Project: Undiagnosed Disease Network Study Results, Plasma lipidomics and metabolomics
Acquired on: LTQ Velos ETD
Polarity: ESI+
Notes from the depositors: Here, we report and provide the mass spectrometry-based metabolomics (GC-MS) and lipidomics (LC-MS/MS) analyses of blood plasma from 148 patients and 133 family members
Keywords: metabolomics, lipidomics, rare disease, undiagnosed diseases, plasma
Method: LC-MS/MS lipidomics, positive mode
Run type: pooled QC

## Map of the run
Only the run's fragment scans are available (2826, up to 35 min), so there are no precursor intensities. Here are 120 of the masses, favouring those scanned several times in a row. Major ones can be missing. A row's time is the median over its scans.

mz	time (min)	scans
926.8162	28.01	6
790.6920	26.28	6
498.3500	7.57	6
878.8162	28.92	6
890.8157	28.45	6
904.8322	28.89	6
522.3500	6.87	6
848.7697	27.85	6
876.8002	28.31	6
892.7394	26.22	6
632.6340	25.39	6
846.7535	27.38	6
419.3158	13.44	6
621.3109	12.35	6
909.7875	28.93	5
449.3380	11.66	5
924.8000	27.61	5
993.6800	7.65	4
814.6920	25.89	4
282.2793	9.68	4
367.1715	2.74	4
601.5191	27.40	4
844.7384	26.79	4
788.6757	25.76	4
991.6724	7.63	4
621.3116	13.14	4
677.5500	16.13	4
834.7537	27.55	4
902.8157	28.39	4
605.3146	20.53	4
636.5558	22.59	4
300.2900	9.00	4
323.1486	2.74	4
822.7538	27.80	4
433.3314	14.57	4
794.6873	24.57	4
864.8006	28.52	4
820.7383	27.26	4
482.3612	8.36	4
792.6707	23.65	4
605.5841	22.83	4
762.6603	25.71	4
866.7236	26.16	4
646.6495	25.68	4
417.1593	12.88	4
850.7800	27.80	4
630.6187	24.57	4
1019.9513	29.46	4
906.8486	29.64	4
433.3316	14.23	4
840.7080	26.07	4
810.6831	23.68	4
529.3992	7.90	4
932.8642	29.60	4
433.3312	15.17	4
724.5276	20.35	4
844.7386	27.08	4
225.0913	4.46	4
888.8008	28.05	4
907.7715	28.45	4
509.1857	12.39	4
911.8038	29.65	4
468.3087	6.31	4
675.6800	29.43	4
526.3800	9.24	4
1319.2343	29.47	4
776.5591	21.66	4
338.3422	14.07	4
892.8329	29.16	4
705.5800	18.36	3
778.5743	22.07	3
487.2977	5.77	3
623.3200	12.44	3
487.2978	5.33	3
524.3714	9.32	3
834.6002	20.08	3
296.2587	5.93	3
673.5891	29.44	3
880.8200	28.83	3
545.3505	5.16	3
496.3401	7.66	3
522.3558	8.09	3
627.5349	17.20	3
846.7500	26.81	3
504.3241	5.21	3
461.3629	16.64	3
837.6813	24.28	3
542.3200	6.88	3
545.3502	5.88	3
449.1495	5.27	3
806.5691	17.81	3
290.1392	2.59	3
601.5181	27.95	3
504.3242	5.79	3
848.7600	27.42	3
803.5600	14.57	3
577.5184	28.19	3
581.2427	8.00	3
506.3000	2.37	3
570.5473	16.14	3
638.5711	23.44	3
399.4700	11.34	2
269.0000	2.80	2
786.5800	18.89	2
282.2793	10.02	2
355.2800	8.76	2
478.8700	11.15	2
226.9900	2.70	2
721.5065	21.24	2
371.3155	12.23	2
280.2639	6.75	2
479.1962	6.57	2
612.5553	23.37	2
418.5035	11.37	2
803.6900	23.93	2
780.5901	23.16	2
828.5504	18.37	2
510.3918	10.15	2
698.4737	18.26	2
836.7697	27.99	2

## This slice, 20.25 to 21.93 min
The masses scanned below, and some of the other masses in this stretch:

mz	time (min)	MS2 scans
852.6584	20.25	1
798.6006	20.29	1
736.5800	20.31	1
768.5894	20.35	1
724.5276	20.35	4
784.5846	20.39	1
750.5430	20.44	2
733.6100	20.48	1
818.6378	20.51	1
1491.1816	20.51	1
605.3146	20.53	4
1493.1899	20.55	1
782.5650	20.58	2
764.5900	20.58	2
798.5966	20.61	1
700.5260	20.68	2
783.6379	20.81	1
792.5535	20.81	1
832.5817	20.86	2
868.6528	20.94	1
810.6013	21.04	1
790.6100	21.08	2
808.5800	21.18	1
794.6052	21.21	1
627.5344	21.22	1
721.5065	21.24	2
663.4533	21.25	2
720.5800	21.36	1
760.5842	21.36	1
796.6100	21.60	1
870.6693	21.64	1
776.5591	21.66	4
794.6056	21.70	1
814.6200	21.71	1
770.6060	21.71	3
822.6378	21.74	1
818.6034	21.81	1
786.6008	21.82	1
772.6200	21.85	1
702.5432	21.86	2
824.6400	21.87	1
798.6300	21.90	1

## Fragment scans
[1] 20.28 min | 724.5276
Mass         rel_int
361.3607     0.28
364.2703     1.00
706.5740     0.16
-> Ion formula probably C41H75NO7P+.

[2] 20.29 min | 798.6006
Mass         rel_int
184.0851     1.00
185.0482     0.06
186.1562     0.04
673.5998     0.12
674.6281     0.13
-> Ion formula probably C45H85NO8P+. A better scan would help confirm this. Estimated probability 0.78.

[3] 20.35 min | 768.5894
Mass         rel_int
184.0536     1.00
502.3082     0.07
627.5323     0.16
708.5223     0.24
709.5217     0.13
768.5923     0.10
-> Ion formula probably C44H83NO7P+. A better scan would help confirm this.

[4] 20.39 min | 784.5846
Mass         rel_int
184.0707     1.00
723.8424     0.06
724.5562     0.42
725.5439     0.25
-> Ion formula probably C44H83NO8P+.

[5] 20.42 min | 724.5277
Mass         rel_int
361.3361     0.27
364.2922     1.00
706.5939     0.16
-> Ion formula probably C41H75NO7P+. A better scan would help confirm this.

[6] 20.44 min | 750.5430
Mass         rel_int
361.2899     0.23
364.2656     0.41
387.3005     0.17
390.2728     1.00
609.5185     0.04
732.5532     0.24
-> Ion formula probably C43H77NO7P+.

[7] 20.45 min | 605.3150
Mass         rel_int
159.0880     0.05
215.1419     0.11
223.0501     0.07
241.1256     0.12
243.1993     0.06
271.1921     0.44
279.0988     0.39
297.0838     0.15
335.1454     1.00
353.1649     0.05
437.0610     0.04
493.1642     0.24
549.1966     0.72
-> The ion is C33H51O6P2+. A better scan would help confirm this. Much of the strong signal is not assigned to this ion.

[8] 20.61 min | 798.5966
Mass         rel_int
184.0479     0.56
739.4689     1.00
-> Ion formula probably C45H85NO8P+. A better scan would help confirm this. Much of the strong signal is not assigned to this ion.

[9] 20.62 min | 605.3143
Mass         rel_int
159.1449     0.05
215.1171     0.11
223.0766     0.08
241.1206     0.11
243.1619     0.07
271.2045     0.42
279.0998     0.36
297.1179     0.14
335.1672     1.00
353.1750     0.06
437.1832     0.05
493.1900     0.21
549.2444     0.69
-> The ion is C33H51O6P2+. A better scan would help confirm this.

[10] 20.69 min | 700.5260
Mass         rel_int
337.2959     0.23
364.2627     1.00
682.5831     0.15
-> The ion is C39H75NO7P+. Estimated probability 0.97. Likely class: Glycerophospholipids. A better scan would help confirm this.

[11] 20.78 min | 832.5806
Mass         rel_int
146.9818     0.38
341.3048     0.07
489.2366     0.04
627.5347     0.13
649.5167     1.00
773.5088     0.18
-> Tentatively the lipid PC 38:4 (C46H84NO8P, [M+Na]+). Estimated probability 0.50.
Fragment ions: 146.9818 = C2H5NaO4P+ | 341.3048 = C21H41O3+ | 489.2366 = C25H39NaO6P+ | 773.5088 = C43H75NaO8P+ (loss of C3H9N)

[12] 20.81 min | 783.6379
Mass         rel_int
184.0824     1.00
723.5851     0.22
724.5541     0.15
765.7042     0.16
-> Ion formula probably C45H88N2O6P+. A better scan would help confirm this.

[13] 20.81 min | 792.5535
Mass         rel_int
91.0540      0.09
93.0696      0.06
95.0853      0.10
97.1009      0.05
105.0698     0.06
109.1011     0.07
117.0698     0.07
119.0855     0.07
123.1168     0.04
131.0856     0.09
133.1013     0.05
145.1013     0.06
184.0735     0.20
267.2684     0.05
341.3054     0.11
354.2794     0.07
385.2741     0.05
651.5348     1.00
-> The ion is C45H79NO8P+. Estimated probability 1.00. Likely class: Glycerophospholipids.
Fragment ions: 91.0540 = C7H7+ | 93.0696 = C7H9+ | 95.0853 = C7H11+ | 97.1009 = C7H13+ | 105.0698 = C8H9+ | 109.1011 = C8H13+ | 117.0698 = C9H9+ | 119.0855 = C9H11+ | 123.1168 = C9H15+ | 131.0856 = C10H11+ | 133.1013 = C10H13+ | 145.1013 = C11H13+ | 184.0735 = C5H15NO4P+ | 267.2684 = C18H35O+ | 341.3054 = C21H41O3+ | 354.2794 = C24H36NO+ | 385.2741 = C25H37O3+ | 651.5348 = C43H71O4+ (loss of C2H8NO4P)

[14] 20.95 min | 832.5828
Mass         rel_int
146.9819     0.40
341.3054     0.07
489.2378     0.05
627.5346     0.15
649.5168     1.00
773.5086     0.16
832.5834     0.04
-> Tentatively the lipid PC 38:4 (C46H84NO8P, [M+Na]+). Estimated probability 0.50.
Fragment ions: 146.9819 = C2H5NaO4P+ | 341.3054 = C21H41O3+ | 489.2378 = C25H39NaO6P+ | 773.5086 = C43H75NaO8P+ (loss of C3H9N) | 832.5834 = C46H84NNaO8P+ precursor

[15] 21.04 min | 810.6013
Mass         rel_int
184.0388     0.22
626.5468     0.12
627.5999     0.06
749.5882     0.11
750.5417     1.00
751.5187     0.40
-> Probably PC 38:4, C46H84NO8P, as [M+H]+. Estimated probability 0.80.
Fragment ions: 184.0388 = C11H6NO2+ | 750.5417 = C43H77NO7P+ (loss of C3H8O)

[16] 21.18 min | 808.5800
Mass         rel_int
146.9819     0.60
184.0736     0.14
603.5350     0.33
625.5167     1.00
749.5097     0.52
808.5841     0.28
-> Ion formula probably C44H84NNaO8P+. Estimated probability 0.64.
Fragment ions: 146.9819 = C2H5NaO4P+ | 749.5097 = C41H75NaO8P+ (loss of C3H9N) | 808.5841 = C44H84NNaO8P+ precursor

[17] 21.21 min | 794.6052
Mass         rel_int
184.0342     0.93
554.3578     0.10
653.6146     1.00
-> Ion formula probably C46H85NO7P+. A better scan would help confirm this.

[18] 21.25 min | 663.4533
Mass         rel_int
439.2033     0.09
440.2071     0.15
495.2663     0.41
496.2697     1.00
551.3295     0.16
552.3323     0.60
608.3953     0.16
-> Likely Tris(2,4-di-tert-butylphenyl)phosphate, CC(C)(C)c1ccc(OP(=O)(Oc2ccc(C(C)(C)C)cc2C(C)(C)C)Oc2ccc(C(C)(C)C)cc2C(C)(C)C)c(C(C)(C)C)c1 (C42H63O4P, [M+H]+).

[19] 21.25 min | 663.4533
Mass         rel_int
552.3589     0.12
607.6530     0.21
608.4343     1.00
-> Likely Tris(2,4-di-tert-butylphenyl)phosphate, CC(C)(C)c1ccc(OP(=O)(Oc2ccc(C(C)(C)C)cc2C(C)(C)C)Oc2ccc(C(C)(C)C)cc2C(C)(C)C)c(C(C)(C)C)c1 (C42H63O4P, [M+H]+). Estimated probability 0.78. Likely class: Organic phosphoric acids and derivatives. A better scan would help confirm this.
Fragment ions: 608.4343 = C39H61O3P+•
Candidates for C42H63O4P [M+H]+, with the chance of each: Tris(2,4-di-tert-butylphenyl)phosphate, CC(C)(C)c1ccc(OP(=O)(Oc2ccc(C(C)(C)C)cc2C(C)(C)C)Oc2ccc(C(C)(C)C)cc2C(C)(C)C)c(C(C)(C)C)c1: 78% | something else: 22%

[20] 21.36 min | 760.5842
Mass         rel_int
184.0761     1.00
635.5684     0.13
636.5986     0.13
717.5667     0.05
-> C42H83NO8P+; most likely C42H82NO8P as [M+H]+. No structure assigned. Estimated probability 0.95. Likely class: Glycerophospholipids.
Fragment ions: 184.0761 = C12H10NO+

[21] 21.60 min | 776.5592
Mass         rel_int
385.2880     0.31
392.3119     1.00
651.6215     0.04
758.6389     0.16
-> The ion is C45H79NO7P+. A better scan would help confirm this.

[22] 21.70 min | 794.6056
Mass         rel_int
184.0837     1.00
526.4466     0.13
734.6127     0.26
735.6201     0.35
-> Ion formula probably C46H85NO7P+. A better scan would help confirm this. Much of the strong signal is not assigned to this ion.

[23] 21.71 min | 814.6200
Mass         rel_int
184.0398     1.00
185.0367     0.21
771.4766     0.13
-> Tentatively the lipid PC 38:3 (C46H86NO8P, [M+H]+). The selected precursor is its M+2 isotope peak. Estimated probability 0.52.

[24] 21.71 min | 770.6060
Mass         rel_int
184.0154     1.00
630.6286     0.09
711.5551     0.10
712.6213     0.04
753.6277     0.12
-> Ion formula probably C44H85NO7P+. Estimated probability 0.79.
Fragment ions: 184.0154 = C7H7NO3P+ | 711.5551 = C41H78NO6P+•

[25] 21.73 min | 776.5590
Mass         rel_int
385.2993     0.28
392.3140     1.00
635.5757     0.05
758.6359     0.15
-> The ion is C45H79NO7P+. A better scan would help confirm this.

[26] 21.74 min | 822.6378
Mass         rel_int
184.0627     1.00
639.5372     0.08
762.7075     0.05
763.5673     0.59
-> Ion formula probably C48H89NO7P+. A better scan would help confirm this. Much of the strong signal is not assigned to this ion.

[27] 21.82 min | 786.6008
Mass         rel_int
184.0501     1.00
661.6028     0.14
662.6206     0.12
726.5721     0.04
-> Ion formula probably C44H85NO8P+. Estimated probability 0.85. Likely class: Glycerophospholipids.

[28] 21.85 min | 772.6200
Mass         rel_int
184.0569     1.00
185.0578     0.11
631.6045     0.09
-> Ion formula probably C44H87NO7P+.

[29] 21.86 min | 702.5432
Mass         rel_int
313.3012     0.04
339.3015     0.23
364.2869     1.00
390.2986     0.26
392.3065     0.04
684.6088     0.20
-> Ion formula probably C39H77NO7P+. A better scan would help confirm this.

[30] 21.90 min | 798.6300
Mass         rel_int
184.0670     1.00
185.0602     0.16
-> Ion formula probably C46H87NO7P+. The selected precursor is its M+2 isotope peak.

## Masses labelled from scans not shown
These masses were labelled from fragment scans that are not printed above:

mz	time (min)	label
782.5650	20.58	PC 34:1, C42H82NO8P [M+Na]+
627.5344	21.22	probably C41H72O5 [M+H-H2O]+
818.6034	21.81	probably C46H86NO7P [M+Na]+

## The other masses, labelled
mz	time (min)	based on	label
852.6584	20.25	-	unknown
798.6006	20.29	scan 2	tentatively C45H85NO8P+
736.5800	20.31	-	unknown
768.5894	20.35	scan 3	tentatively C44H83NO7P+
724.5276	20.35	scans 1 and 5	tentatively C41H75NO7P+
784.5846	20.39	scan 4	tentatively C44H83NO8P+
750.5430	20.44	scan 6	tentatively C43H77NO7P+
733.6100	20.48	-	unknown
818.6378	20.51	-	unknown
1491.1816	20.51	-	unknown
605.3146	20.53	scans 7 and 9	probably C33H51O6P2+ (the spectrum may be mixed)
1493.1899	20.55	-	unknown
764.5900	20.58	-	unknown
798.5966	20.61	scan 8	tentatively C45H85NO8P+ (the spectrum may be mixed)
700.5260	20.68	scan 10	probably C39H75NO7P+
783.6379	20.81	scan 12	tentatively C45H88N2O6P+
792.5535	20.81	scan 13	C45H79NO8P+
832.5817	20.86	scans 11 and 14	tentatively PC 38:4, C46H84NO8P [M+Na]+
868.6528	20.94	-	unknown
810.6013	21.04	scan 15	likely PC 38:4, C46H84NO8P [M+H]+
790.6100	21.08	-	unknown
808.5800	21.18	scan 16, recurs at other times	tentatively C44H84NNaO8P+ (perhaps background, or a peak's tail)
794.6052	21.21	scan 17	tentatively C46H85NO7P+
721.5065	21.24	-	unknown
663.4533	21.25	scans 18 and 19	likely Tris(2,4-di-tert-butylphenyl)phosphate, C42H63O4P [M+H]+, usually a lab contaminant
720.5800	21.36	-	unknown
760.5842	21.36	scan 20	probably C42H82NO8P [M+H]+
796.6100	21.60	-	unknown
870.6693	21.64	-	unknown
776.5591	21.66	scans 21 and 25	probably C45H79NO7P+
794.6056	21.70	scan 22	tentatively C46H85NO7P+ (the spectrum may be mixed)
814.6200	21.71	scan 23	perhaps an isotope peak of C46H87NO8P+
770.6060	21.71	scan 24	tentatively C44H85NO7P+
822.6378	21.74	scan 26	tentatively C48H89NO7P+ (the spectrum may be mixed)
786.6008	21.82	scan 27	tentatively C44H85NO8P+
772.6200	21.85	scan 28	tentatively C44H87NO7P+
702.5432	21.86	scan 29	tentatively C39H77NO7P+
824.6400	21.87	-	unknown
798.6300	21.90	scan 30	perhaps an isotope peak of C46H87NO7P+